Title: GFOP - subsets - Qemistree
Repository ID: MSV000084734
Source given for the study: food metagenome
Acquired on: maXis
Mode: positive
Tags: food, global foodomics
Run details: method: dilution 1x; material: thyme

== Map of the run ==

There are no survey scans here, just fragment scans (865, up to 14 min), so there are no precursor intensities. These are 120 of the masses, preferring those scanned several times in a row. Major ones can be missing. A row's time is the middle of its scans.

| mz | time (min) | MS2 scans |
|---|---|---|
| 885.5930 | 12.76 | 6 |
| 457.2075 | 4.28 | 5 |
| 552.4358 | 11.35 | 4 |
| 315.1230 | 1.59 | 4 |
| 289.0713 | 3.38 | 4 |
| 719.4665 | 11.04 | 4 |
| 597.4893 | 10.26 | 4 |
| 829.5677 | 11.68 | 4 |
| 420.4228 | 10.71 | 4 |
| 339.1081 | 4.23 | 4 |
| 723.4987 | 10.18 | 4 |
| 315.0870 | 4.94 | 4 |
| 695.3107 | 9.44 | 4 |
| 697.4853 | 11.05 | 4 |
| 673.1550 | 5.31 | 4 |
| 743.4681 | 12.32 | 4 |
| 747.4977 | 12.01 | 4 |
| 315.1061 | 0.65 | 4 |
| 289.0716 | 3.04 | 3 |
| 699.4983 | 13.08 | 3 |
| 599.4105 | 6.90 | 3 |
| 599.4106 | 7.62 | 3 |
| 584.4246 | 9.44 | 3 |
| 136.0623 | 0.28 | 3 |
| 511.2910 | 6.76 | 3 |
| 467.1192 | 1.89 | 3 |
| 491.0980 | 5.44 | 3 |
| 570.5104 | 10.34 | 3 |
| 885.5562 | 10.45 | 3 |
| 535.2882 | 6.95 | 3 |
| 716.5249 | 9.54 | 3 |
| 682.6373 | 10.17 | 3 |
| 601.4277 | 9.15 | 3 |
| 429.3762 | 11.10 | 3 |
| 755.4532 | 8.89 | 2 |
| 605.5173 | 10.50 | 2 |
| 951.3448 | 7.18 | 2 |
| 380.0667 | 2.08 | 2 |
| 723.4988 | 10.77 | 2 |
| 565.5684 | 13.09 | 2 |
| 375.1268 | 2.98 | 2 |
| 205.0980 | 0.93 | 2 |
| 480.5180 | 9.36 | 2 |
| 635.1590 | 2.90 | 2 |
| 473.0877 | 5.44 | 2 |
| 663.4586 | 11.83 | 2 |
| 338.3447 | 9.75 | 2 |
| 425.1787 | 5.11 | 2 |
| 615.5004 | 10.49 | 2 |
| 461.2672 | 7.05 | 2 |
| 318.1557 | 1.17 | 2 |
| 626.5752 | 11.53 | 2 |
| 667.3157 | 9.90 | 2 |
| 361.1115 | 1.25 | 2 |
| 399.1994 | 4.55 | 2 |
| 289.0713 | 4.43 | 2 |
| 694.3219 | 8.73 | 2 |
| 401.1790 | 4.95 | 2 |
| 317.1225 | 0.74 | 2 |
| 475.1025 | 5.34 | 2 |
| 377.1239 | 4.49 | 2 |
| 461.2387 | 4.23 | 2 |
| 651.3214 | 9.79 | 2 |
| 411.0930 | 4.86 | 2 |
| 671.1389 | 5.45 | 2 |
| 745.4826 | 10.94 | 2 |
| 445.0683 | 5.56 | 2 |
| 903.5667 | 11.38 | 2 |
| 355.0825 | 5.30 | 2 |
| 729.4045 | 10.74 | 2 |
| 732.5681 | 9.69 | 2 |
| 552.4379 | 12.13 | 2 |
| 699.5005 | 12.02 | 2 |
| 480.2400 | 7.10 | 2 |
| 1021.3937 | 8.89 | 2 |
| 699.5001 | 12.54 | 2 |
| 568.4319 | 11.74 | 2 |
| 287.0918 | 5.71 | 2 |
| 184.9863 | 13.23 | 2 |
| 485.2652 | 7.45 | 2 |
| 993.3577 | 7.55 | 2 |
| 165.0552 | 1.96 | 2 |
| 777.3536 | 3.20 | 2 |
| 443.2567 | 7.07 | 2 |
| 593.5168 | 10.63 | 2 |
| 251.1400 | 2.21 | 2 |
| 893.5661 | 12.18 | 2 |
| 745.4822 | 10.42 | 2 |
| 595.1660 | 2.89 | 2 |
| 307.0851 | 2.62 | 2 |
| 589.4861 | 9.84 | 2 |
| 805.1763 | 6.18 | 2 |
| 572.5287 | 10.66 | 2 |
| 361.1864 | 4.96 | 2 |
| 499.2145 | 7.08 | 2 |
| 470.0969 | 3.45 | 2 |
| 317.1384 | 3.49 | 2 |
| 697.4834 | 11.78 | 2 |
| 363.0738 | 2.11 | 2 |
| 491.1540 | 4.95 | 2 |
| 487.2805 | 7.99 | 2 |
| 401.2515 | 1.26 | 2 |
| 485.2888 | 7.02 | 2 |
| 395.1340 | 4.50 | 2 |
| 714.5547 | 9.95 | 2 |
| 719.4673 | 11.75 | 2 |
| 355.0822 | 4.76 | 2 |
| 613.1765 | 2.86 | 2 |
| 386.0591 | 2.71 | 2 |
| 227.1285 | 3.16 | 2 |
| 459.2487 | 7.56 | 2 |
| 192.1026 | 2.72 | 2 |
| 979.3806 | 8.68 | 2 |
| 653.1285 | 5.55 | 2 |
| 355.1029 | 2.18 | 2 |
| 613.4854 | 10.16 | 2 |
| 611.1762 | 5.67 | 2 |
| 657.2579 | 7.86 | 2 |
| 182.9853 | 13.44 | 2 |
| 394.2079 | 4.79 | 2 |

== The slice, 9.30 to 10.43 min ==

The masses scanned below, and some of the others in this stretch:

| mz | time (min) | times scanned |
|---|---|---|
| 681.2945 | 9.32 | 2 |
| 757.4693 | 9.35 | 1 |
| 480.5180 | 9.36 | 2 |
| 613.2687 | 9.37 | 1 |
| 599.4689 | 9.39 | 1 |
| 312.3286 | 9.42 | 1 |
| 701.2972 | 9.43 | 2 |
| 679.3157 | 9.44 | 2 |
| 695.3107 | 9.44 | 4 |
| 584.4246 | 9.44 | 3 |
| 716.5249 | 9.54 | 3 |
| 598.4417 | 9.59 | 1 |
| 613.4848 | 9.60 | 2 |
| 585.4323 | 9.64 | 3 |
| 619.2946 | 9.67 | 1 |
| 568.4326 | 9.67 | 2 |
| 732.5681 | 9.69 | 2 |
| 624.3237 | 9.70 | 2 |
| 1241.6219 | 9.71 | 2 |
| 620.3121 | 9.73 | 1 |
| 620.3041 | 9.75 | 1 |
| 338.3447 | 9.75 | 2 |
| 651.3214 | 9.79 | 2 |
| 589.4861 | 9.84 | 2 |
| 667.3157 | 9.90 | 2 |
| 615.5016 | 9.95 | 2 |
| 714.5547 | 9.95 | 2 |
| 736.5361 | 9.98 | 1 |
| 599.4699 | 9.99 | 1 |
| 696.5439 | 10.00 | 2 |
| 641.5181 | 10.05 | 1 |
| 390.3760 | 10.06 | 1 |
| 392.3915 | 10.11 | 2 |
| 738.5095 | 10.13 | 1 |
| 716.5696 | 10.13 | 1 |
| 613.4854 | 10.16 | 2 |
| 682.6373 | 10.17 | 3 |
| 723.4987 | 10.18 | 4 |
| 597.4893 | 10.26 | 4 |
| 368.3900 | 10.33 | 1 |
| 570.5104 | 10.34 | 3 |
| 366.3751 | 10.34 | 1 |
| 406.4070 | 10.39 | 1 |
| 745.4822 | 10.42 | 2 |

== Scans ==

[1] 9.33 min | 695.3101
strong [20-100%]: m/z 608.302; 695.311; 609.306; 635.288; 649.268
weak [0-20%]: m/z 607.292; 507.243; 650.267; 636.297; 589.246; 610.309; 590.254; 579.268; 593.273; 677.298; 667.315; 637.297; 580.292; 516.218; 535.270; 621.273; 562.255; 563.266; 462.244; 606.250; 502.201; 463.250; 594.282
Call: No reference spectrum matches. No confident formula. Precursor loses C2H6O to 649.268, C2H4O2 to 635.288.

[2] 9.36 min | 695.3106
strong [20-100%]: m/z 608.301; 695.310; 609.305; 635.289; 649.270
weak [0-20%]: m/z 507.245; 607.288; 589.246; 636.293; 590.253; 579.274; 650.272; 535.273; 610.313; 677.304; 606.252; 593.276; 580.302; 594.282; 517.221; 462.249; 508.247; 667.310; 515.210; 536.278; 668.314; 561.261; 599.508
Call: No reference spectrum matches. No confident formula. Precursor loses C2H6O to 649.270, C2H4O2 to 635.289.

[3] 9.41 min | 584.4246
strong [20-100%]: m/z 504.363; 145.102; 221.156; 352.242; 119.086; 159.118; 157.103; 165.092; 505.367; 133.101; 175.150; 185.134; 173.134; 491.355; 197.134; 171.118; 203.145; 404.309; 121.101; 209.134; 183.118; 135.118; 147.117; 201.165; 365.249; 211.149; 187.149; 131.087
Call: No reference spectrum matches. Candidate ion formulas, none certain: C36H59NO3P+, score 0.09. Small ions: 173.134 C13H17+, 171.118 C13H15+, 159.118 C12H15+, 147.117 C11H15+, 145.102 C11H13+, 135.118 C10H15+, 133.101 C10H13+, 131.087 C10H11+, 121.101 C9H13+, 119.086 C9H11+.

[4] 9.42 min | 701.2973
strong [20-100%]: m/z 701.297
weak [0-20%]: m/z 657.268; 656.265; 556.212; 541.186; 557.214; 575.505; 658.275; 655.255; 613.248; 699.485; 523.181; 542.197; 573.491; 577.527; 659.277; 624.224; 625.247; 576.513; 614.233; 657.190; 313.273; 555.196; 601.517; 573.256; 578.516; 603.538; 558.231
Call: Tentative composition C39H42N4NaO7+. This ion alone may not settle the call. Confidence 0.69.
Peaks:
- 541.186: C31H26N4NaO4+
- 558.231: C36H32NO5+
- 614.233: C37H32N3O6+
- 655.255: C37H36N4NaO6+ loss of C2H6O
- 657.268: C37H38N4NaO6+ loss of C2H4O
- 658.275: C37H39N4NaO6+•
- 701.297: C39H42N4NaO7+ precursor

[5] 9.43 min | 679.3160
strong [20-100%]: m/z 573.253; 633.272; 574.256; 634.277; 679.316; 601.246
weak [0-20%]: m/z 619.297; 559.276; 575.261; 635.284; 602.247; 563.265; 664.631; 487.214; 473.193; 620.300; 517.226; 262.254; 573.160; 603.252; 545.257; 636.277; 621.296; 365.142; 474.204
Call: Tentative composition C39H43N4O7+. Confidence 0.70.
Peaks:
- 559.276: C35H35N4O3+
- 573.253: C35H33N4O4+
- 601.246: C36H33N4O5+
- 619.297: C37H39N4O5+ loss of C2H4O2
- 633.272: C37H37N4O6+ loss of C2H6O
- 679.316: C39H43N4O7+ precursor

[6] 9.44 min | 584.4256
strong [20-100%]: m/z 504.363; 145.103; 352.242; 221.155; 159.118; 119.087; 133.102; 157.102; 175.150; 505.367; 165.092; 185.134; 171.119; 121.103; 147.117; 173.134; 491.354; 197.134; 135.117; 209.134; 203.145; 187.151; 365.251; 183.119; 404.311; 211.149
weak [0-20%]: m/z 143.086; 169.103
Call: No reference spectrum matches. No confident formula. Small ions: 173.134 C13H17+, 171.119 C13H15+, 169.103 C13H13+, 159.118 C12H15+, 157.102 C12H13+, 147.117 C11H15+, 145.103 C11H13+, 143.086 C11H11+, 135.117 C10H15+, 133.102 C10H13+, 119.087 C9H11+.

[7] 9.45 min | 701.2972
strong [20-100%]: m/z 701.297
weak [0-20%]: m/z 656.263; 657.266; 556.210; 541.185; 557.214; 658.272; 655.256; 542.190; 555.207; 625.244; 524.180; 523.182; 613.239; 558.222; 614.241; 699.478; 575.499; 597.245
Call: Tentative composition C39H42N4NaO7+. This ion alone may not settle the call.

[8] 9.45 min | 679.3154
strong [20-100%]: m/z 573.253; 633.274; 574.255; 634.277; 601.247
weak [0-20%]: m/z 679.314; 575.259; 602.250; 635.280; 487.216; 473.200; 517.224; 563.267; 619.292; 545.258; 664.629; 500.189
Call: Tentative composition C39H43N4O7+. Confidence 0.70.
Peaks:
- 573.253: C35H33N4O4+
- 601.247: C36H33N4O5+
- 633.274: C37H37N4O6+ loss of C2H6O
- 679.314: C39H43N4O7+ precursor

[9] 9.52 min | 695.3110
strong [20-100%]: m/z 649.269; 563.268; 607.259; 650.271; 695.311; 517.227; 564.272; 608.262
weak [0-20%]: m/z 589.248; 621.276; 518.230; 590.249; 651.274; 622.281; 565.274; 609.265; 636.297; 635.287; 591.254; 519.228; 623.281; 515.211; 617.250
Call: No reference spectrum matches. No confident formula. Precursor loses C2H6O to 649.269, C5H8O4 to 563.268.

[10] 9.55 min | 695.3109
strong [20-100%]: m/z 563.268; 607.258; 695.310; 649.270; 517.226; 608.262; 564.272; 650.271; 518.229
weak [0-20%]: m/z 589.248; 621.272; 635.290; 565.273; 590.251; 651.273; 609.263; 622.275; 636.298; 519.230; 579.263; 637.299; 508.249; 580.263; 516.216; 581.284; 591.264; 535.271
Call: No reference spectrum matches. No confident formula. Precursor loses C2H6O to 649.270, C5H8O4 to 563.268.

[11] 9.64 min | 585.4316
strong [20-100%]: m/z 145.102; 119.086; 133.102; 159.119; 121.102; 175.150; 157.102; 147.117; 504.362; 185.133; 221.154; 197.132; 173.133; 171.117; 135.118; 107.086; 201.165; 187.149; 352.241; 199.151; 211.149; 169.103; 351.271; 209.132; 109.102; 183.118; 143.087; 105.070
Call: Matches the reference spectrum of Antheraxanthin. Formula C40H56O3, ion [M+H]+, structure CC(C=CC=C(C)C=CC1=C(C)CC(O)CC1(C)C)=CC=CC=C(C)C=CC=C(C)C=CC12OC1(C)CC(O)CC2(C)C.
Peaks:
- 105.070: C8H9+
- 107.086: C8H11+
- 109.102: C8H13+
- 119.086: C9H11+
- 121.102: C9H13+
- 133.102: C10H13+
- 135.118: C10H15+
- 143.087: C11H11+
- 145.102: C11H13+
- 147.117: C11H15+
- 157.102: C12H13+
- 169.103: C13H13+
- 171.117: C13H15+
- 173.133: C13H17+
- 175.150: C13H19+
- 183.118: C14H15+
- 185.133: C14H17+
- 187.149: C14H19+
- 197.132: C15H17+
- 201.165: C15H21+
- 209.132: C16H17+
- 211.149: C16H19+
- 221.154: C14H21O2+ from *C=C(C)C=CC12OC1(C)CC(O)CC2(C)C

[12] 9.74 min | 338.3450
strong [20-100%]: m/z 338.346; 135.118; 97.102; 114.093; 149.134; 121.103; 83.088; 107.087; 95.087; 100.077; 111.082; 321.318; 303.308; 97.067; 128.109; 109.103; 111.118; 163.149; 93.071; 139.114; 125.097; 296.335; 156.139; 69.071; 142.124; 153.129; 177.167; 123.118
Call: Tentatively the lipid FA 22:1 amide (C22H43NO, [M+H]+). Confidence 0.50.
Peaks:
- 69.071: C5H9+
- 93.071: C7H9+
- 97.102: C7H13+
- 100.077: C5H10NO+
- 107.087: C8H11+
- 109.103: C8H13+
- 111.082: C7H11O+
- 114.093: C6H12NO+
- 121.103: C9H13+
- 123.118: C9H15+
- 125.097: C8H13O+
- 142.124: C8H16NO+
- 153.129: C10H17O+
- 156.139: C9H18NO+
- 163.149: C12H19+
- 321.318: C22H41O+ loss of NH3
- 338.346: C22H44NO+ precursor

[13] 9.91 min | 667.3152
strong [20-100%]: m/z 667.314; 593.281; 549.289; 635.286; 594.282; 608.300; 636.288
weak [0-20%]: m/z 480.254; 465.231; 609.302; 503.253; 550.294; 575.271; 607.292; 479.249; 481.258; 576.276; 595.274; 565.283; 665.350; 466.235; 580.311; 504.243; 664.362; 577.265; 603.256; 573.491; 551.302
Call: Likely formula C38H42N4O7 ([M+H]+, ion C38H43N4O7+). Confidence 0.86. Class: Tetrapyrroles and derivatives.
Structure candidates for C38H42N4O7 [M+H]+, most likely first:
- COC(=O)CCC1=C(C)c2cc3[nH]c(cc4nc(cc5[nH]c(cc1n2)c(C)c5CCC(=O)OC)C(CCC(=O)OC)=C4C)c(C)c3C(C)=O: 23%
- C=Cc1c2[nH]c(c1C)C=C1N=C(C(=C(O)C(=O)OC)C3=NC(=CC4=NC(=C2)C(C)=C4CC)C(C)=C3C(=O)OC)C(CCC(=O)OCC)C1C: 5%
- CCC1=C(C)C2=NC1=CC1=C(C)C3=C(O)C(C)(C(=O)OC)C(=C4NC(=CC5=NC(=C2)C(CC(=O)OC)=C5C)C(C)C4CCC(=O)OC)C3=N1: 4%
- something else: 68%
Peaks:
- 565.283: C34H37N4O4+
- 575.271: C35H35N4O4+ loss of C3H8O3
- 593.281: C35H37N4O5+ loss of C3H6O2
- 607.292: C36H39N4O5+ loss of C2H4O2
- 635.286: C37H39N4O6+ loss of CH4O
- 667.314: C38H43N4O7+ precursor

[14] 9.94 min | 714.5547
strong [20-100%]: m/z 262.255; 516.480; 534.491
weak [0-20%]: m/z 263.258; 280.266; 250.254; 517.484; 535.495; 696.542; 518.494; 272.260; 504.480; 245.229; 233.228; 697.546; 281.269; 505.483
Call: Tentatively the lipid HexCer 34:2;O3 (C40H75NO9, [M+H]+). Confidence 0.53.
Peaks:
- 233.228: C17H29+
- 245.229: C18H29+
- 250.254: C17H32N+
- 262.255: C18H32N+
- 272.260: C16H34NO2+
- 280.266: C18H34NO+
- 504.480: C33H62NO2+
- 516.480: C34H62NO2+
- 518.494: C34H64NO2+
- 534.491: C34H64NO3+
- 696.542: C40H74NO8+ loss of H2O

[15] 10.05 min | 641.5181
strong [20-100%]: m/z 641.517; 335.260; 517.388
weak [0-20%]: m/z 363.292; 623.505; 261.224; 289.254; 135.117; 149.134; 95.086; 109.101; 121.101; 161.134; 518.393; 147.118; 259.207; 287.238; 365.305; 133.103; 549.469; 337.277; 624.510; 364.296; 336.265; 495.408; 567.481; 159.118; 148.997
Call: Likely formula C41H68O5 ([M+H]+, ion C41H69O5+). Confidence 0.98. Class: Glycerolipids.
Peaks:
- 95.086: C7H11+
- 109.101: C8H13+
- 121.101: C9H13+
- 135.117: C10H15+
- 147.118: C11H15+
- 159.118: C12H15+
- 259.207: C18H27O+
- 261.224: C18H29O+
- 287.238: C20H31O+
- 289.254: C20H33O+
- 335.260: C21H35O3+
- 337.277: C21H37O3+
- 363.292: C23H39O3+
- 365.305: C23H41O3+
- 495.408: C30H55O5+
- 517.388: C32H53O5+
- 549.469: C38H61O2+ loss of C3H8O3
- 567.481: C38H63O3+ loss of C3H6O2
- 623.505: C41H67O4+ loss of H2O
- 641.517: C41H69O5+ precursor

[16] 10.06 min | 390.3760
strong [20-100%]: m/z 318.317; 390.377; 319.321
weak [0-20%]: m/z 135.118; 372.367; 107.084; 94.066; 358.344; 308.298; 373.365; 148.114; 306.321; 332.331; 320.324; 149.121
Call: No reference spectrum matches. Candidate ion formulas, none certain: C26H48NO+, score 0.72. The first would be C26H47NO as [M+H]+. Under C26H48NO+: assigned product ions: 332.331 C23H42N+, 318.317 C22H40N+, 135.118 C10H15+, 94.066 C6H8N+.

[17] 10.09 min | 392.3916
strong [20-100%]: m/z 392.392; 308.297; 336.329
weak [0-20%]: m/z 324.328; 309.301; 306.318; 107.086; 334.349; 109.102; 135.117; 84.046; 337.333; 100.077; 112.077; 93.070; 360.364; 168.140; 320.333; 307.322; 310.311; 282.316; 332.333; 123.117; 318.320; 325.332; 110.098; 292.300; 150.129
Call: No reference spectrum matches. Candidate ion formulas, none certain: C26H50NO+, score 0.83. The first would be C26H49NO as [M+H]+. Under C26H50NO+: assigned ions: 360.364 C25H46N+, 336.329 C22H42NO+, 334.349 C23H44N+, 332.333 C23H42N+, 324.328 C21H42NO+, 320.333 C22H42N+, 310.311 C20H40NO+, 308.297 C20H38NO+, 306.318 C21H40N+, 292.300 C20H38N+, 282.316 C19H40N+, 168.140 C10H18NO+, 150.129 C10H16N+, 135.117 C10H15+, 123.117 C9H15+, 112.077 C6H10NO+, 110.098 C7H12N+, 109.102 C8H13+, 107.086 C8H11+, 93.070 C7H9+, 84.046 C4H6NO+. Precursor loses C4H8 to 336.329.

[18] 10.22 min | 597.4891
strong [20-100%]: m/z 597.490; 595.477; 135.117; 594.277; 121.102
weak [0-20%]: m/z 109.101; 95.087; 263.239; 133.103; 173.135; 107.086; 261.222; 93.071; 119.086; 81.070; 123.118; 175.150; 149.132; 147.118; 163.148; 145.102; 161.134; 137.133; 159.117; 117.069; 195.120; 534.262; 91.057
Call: Ion formula C39H65O4+; adduct and structure open. Confidence 0.99.
Peaks:
- 81.070: C6H9+
- 93.071: C7H9+
- 95.087: C7H11+
- 107.086: C8H11+
- 109.101: C8H13+
- 119.086: C9H11+
- 121.102: C9H13+
- 123.118: C9H15+
- 135.117: C10H15+
- 137.133: C10H17+
- 145.102: C11H13+
- 147.118: C11H15+
- 149.132: C11H17+
- 159.117: C12H15+
- 161.134: C12H17+
- 163.148: C12H19+
- 261.222: C18H29O+
- 263.239: C18H31O+
- 597.490: C39H65O4+ precursor

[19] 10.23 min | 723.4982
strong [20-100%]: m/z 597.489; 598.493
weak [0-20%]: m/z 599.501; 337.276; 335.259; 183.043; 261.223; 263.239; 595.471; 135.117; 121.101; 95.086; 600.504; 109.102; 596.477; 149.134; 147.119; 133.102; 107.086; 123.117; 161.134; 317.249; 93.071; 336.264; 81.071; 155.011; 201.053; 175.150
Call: Likely formula C41H71O8P ([M+H]+, ion C41H72O8P+). Confidence 0.99.
Structure candidates for C41H71O8P [M+H]+, most likely first:
- CCC=CCC=CCC=CCCCCCCCC(=O)OC(COC(=O)CCCCCCCC=CCC=CCCCCC)COP(=O)(O)OCC: 47%
- something else: 53%
Peaks:
- 95.086: C7H11+
- 121.101: C9H13+
- 135.117: C10H15+
- 183.043: C5H12O5P+
- 261.223: C18H29O+
- 263.239: C18H31O+
- 335.259: C21H35O3+
- 337.276: C21H37O3+

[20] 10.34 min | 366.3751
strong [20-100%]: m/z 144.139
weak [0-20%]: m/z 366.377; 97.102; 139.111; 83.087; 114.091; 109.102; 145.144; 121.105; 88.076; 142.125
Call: Ion formula C24H48NO+; adduct and structure open. Confidence 0.93.
Peaks:
- 83.087: C6H11+
- 88.076: C4H10NO+
- 97.102: C7H13+
- 109.102: C8H13+
- 114.091: C6H12NO+
- 144.139: C8H18NO+
- 366.377: C24H48NO+ precursor

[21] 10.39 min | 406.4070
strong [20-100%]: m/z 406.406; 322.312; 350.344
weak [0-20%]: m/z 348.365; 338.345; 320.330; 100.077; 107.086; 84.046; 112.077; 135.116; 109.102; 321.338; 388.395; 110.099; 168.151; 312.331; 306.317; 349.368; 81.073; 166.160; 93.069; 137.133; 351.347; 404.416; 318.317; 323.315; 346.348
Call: Likely formula C27H51NO ([M+H]+, ion C27H52NO+). Confidence 0.75.
Peaks:
- 93.069: C7H9+
- 100.077: C5H10NO+
- 107.086: C8H11+
- 109.102: C8H13+
- 112.077: C6H10NO+
- 137.133: C10H17+
- 166.160: C11H20N+
- 306.317: C21H40N+
- 318.317: C22H40N+ loss of C5H12O
- 322.312: C21H40NO+ loss of C6H12
- 346.348: C24H44N+ loss of C3H8O
- 348.365: C24H46N+ loss of C3H6O
- 350.344: C23H44NO+ loss of C4H8
- 388.395: C27H50N+ loss of H2O
- 406.406: C27H52NO+ precursor

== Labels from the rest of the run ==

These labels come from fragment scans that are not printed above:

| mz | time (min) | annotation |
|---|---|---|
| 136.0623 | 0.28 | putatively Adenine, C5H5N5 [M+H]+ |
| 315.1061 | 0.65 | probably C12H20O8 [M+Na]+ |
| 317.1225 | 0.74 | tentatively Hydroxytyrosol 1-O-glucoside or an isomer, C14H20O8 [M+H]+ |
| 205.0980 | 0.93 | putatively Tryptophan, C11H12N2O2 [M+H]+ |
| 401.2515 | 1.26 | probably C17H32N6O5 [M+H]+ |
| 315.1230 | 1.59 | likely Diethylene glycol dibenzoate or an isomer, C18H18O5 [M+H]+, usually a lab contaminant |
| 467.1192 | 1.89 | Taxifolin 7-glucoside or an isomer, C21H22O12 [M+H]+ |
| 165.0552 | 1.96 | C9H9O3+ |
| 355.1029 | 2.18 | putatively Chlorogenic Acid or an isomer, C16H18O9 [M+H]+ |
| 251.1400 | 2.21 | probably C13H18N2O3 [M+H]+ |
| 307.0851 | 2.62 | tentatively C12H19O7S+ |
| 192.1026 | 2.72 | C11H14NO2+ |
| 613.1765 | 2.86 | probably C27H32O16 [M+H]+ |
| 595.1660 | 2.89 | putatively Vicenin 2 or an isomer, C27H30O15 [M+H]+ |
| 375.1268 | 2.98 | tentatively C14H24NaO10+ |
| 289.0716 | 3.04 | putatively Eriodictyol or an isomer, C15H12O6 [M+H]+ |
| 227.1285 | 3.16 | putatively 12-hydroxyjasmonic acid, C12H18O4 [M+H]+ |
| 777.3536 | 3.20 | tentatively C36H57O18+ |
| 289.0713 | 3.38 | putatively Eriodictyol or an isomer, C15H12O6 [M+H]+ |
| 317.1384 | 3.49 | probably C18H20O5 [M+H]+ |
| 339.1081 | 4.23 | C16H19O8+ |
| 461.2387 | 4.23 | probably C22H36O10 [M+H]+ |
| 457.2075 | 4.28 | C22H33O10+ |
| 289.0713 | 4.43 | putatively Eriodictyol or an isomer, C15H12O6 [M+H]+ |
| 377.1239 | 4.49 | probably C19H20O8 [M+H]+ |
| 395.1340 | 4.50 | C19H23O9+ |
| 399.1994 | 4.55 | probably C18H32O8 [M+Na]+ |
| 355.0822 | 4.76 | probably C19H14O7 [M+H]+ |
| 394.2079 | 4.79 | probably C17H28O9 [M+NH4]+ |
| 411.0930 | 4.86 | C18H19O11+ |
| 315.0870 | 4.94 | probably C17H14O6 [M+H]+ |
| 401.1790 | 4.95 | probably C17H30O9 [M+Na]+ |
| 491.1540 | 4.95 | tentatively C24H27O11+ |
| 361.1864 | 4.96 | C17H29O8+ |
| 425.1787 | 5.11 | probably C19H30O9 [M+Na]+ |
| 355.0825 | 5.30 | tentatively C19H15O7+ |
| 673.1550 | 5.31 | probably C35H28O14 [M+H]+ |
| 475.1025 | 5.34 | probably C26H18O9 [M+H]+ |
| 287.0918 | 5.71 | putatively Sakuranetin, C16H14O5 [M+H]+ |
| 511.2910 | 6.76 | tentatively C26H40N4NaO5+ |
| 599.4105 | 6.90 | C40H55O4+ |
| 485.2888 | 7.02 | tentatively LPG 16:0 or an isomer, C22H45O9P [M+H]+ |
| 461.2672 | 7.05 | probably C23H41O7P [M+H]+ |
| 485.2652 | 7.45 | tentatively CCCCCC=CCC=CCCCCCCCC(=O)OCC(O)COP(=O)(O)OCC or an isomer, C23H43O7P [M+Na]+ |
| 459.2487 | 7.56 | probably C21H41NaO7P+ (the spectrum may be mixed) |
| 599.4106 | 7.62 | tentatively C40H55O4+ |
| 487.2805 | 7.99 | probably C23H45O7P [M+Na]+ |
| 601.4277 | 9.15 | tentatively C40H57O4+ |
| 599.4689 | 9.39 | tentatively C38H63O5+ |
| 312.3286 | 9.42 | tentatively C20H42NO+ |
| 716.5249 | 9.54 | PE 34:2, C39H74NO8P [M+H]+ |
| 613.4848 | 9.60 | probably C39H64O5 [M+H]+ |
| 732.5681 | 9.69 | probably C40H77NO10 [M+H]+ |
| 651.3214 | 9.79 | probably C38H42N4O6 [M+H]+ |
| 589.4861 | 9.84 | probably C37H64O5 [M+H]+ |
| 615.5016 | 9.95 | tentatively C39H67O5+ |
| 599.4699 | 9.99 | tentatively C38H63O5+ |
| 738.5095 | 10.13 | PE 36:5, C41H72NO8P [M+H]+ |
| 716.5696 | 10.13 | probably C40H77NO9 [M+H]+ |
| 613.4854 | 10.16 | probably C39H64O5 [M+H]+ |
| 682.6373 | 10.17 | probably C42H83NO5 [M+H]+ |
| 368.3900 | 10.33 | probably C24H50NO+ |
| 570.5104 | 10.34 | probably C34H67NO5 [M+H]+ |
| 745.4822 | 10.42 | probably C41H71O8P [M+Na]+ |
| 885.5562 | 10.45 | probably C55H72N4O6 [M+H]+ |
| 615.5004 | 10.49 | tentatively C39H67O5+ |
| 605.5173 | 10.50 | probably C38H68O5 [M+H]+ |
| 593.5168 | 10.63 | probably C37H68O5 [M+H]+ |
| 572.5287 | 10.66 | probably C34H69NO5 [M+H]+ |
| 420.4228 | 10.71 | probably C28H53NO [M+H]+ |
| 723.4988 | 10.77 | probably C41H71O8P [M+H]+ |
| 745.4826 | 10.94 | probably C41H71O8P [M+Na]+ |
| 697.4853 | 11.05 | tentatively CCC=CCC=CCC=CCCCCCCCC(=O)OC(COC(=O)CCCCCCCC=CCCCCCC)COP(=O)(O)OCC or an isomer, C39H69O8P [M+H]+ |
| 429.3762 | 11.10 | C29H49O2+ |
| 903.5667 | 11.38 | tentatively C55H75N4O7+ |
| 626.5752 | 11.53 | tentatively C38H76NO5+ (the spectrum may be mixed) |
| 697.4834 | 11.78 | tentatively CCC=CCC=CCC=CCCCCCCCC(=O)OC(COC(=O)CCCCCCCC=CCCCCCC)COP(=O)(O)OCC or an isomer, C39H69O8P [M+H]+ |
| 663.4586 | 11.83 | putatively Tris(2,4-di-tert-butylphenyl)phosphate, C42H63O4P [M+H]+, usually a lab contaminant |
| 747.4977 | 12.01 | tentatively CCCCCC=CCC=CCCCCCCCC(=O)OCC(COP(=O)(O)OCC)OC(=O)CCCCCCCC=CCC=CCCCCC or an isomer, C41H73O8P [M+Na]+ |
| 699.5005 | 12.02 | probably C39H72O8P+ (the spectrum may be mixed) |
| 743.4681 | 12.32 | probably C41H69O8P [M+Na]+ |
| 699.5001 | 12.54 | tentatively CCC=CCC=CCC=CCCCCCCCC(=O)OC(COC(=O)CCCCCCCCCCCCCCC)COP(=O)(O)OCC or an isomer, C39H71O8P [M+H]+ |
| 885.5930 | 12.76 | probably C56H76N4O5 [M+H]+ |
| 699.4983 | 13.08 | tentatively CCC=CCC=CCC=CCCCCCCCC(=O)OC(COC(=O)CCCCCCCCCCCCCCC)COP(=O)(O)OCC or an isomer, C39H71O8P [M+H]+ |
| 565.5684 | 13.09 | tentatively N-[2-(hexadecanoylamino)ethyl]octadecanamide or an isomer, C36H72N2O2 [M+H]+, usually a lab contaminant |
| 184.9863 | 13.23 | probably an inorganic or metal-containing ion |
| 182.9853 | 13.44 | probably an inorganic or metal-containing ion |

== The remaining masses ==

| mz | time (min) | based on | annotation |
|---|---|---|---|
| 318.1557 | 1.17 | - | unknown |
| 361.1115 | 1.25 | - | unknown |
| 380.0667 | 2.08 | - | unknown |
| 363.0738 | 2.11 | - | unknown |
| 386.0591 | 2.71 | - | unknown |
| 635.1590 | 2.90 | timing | probably [M+Na]+ of the molecule that gives 613.1765 (C27H32O16) |
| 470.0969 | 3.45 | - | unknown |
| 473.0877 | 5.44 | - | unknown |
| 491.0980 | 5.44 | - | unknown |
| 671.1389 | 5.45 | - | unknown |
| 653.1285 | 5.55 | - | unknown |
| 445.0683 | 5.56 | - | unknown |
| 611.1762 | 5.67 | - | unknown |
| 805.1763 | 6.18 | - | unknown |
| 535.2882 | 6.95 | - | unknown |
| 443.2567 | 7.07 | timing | probably [M+H-H2O]+ of the molecule that gives 461.2672 (C23H41O7P) |
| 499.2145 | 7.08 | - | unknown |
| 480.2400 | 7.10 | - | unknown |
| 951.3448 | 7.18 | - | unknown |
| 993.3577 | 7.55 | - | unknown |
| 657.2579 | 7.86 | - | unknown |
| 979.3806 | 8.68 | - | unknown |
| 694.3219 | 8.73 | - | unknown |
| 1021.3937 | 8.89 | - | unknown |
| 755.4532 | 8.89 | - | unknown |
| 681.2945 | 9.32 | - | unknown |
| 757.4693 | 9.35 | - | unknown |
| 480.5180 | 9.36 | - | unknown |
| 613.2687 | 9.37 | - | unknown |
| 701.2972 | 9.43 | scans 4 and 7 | tentatively C39H42N4NaO7+ |
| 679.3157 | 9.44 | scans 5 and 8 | tentatively C39H43N4O7+ |
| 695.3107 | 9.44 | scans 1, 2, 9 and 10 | unknown |
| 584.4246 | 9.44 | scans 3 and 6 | unknown |
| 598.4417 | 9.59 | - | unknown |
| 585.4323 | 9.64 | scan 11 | putatively Antheraxanthin, C40H56O3 [M+H]+ |
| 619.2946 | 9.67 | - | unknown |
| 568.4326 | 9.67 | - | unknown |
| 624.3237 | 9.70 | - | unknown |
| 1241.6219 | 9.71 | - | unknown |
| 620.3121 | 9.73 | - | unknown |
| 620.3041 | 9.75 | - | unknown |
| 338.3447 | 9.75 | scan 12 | tentatively FA 22:1 amide, C22H43NO [M+H]+, usually a lab contaminant |
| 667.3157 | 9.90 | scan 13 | probably C38H42N4O7 [M+H]+ |
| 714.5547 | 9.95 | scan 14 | tentatively HexCer 34:2;O3, C40H75NO9 [M+H]+ |
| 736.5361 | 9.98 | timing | probably [M+Na]+ of the molecule that gives 714.5547 (tentatively HexCer 34:2;O3) |
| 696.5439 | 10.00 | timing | probably [M+H-H2O]+ of the molecule that gives 714.5547 (tentatively HexCer 34:2;O3) |
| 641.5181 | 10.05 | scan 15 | probably C41H68O5 [M+H]+ |
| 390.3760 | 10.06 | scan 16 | unknown |
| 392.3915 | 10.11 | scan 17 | unknown |
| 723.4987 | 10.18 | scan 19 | probably C41H71O8P [M+H]+ |
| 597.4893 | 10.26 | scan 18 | C39H65O4+ |
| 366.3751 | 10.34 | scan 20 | C24H48NO+ |
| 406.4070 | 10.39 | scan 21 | probably C27H51NO [M+H]+ |
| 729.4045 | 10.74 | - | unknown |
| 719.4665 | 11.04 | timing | probably [M+Na]+ of the molecule that gives 697.4853 (C39H69O8P) |
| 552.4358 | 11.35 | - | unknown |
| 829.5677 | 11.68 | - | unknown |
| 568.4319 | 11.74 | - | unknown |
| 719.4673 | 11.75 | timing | probably [M+Na]+ of the molecule that gives 697.4834 (C39H69O8P) |
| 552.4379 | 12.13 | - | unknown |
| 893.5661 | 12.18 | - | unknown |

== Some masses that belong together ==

- At 2.86 min, 2 masses probably come from one molecule, C27H32O16: 613.1765 [M+H]+ and 635.1590 [M+Na]+.
- At 7.05 min, 2 masses probably come from one molecule, C23H41O7P: 461.2672 [M+H]+ and 443.2567 [M+H-H2O]+.
- At 9.95 min, 3 masses probably come from one molecule, tentatively HexCer 34:2;O3 (C40H75NO9): 714.5547 [M+H]+, 736.5361 [M+Na]+ and 696.5439 [M+H-H2O]+.
- At 11.05 min, 2 masses probably come from one molecule, tentatively CCC=CCC=CCC=CCCCCCCCC(=O)OC(COC(=O)CCCCCCCC=CCCCCCC)COP(=O)(O)OCC or an isomer (C39H69O8P): 697.4853 [M+H]+ and 719.4665 [M+Na]+.
- At 11.78 min, 2 masses probably come from one molecule, tentatively CCC=CCC=CCC=CCCCCCCCC(=O)OC(COC(=O)CCCCCCCC=CCCCCCC)COP(=O)(O)OCC or an isomer (C39H69O8P): 697.4834 [M+H]+ and 719.4673 [M+Na]+.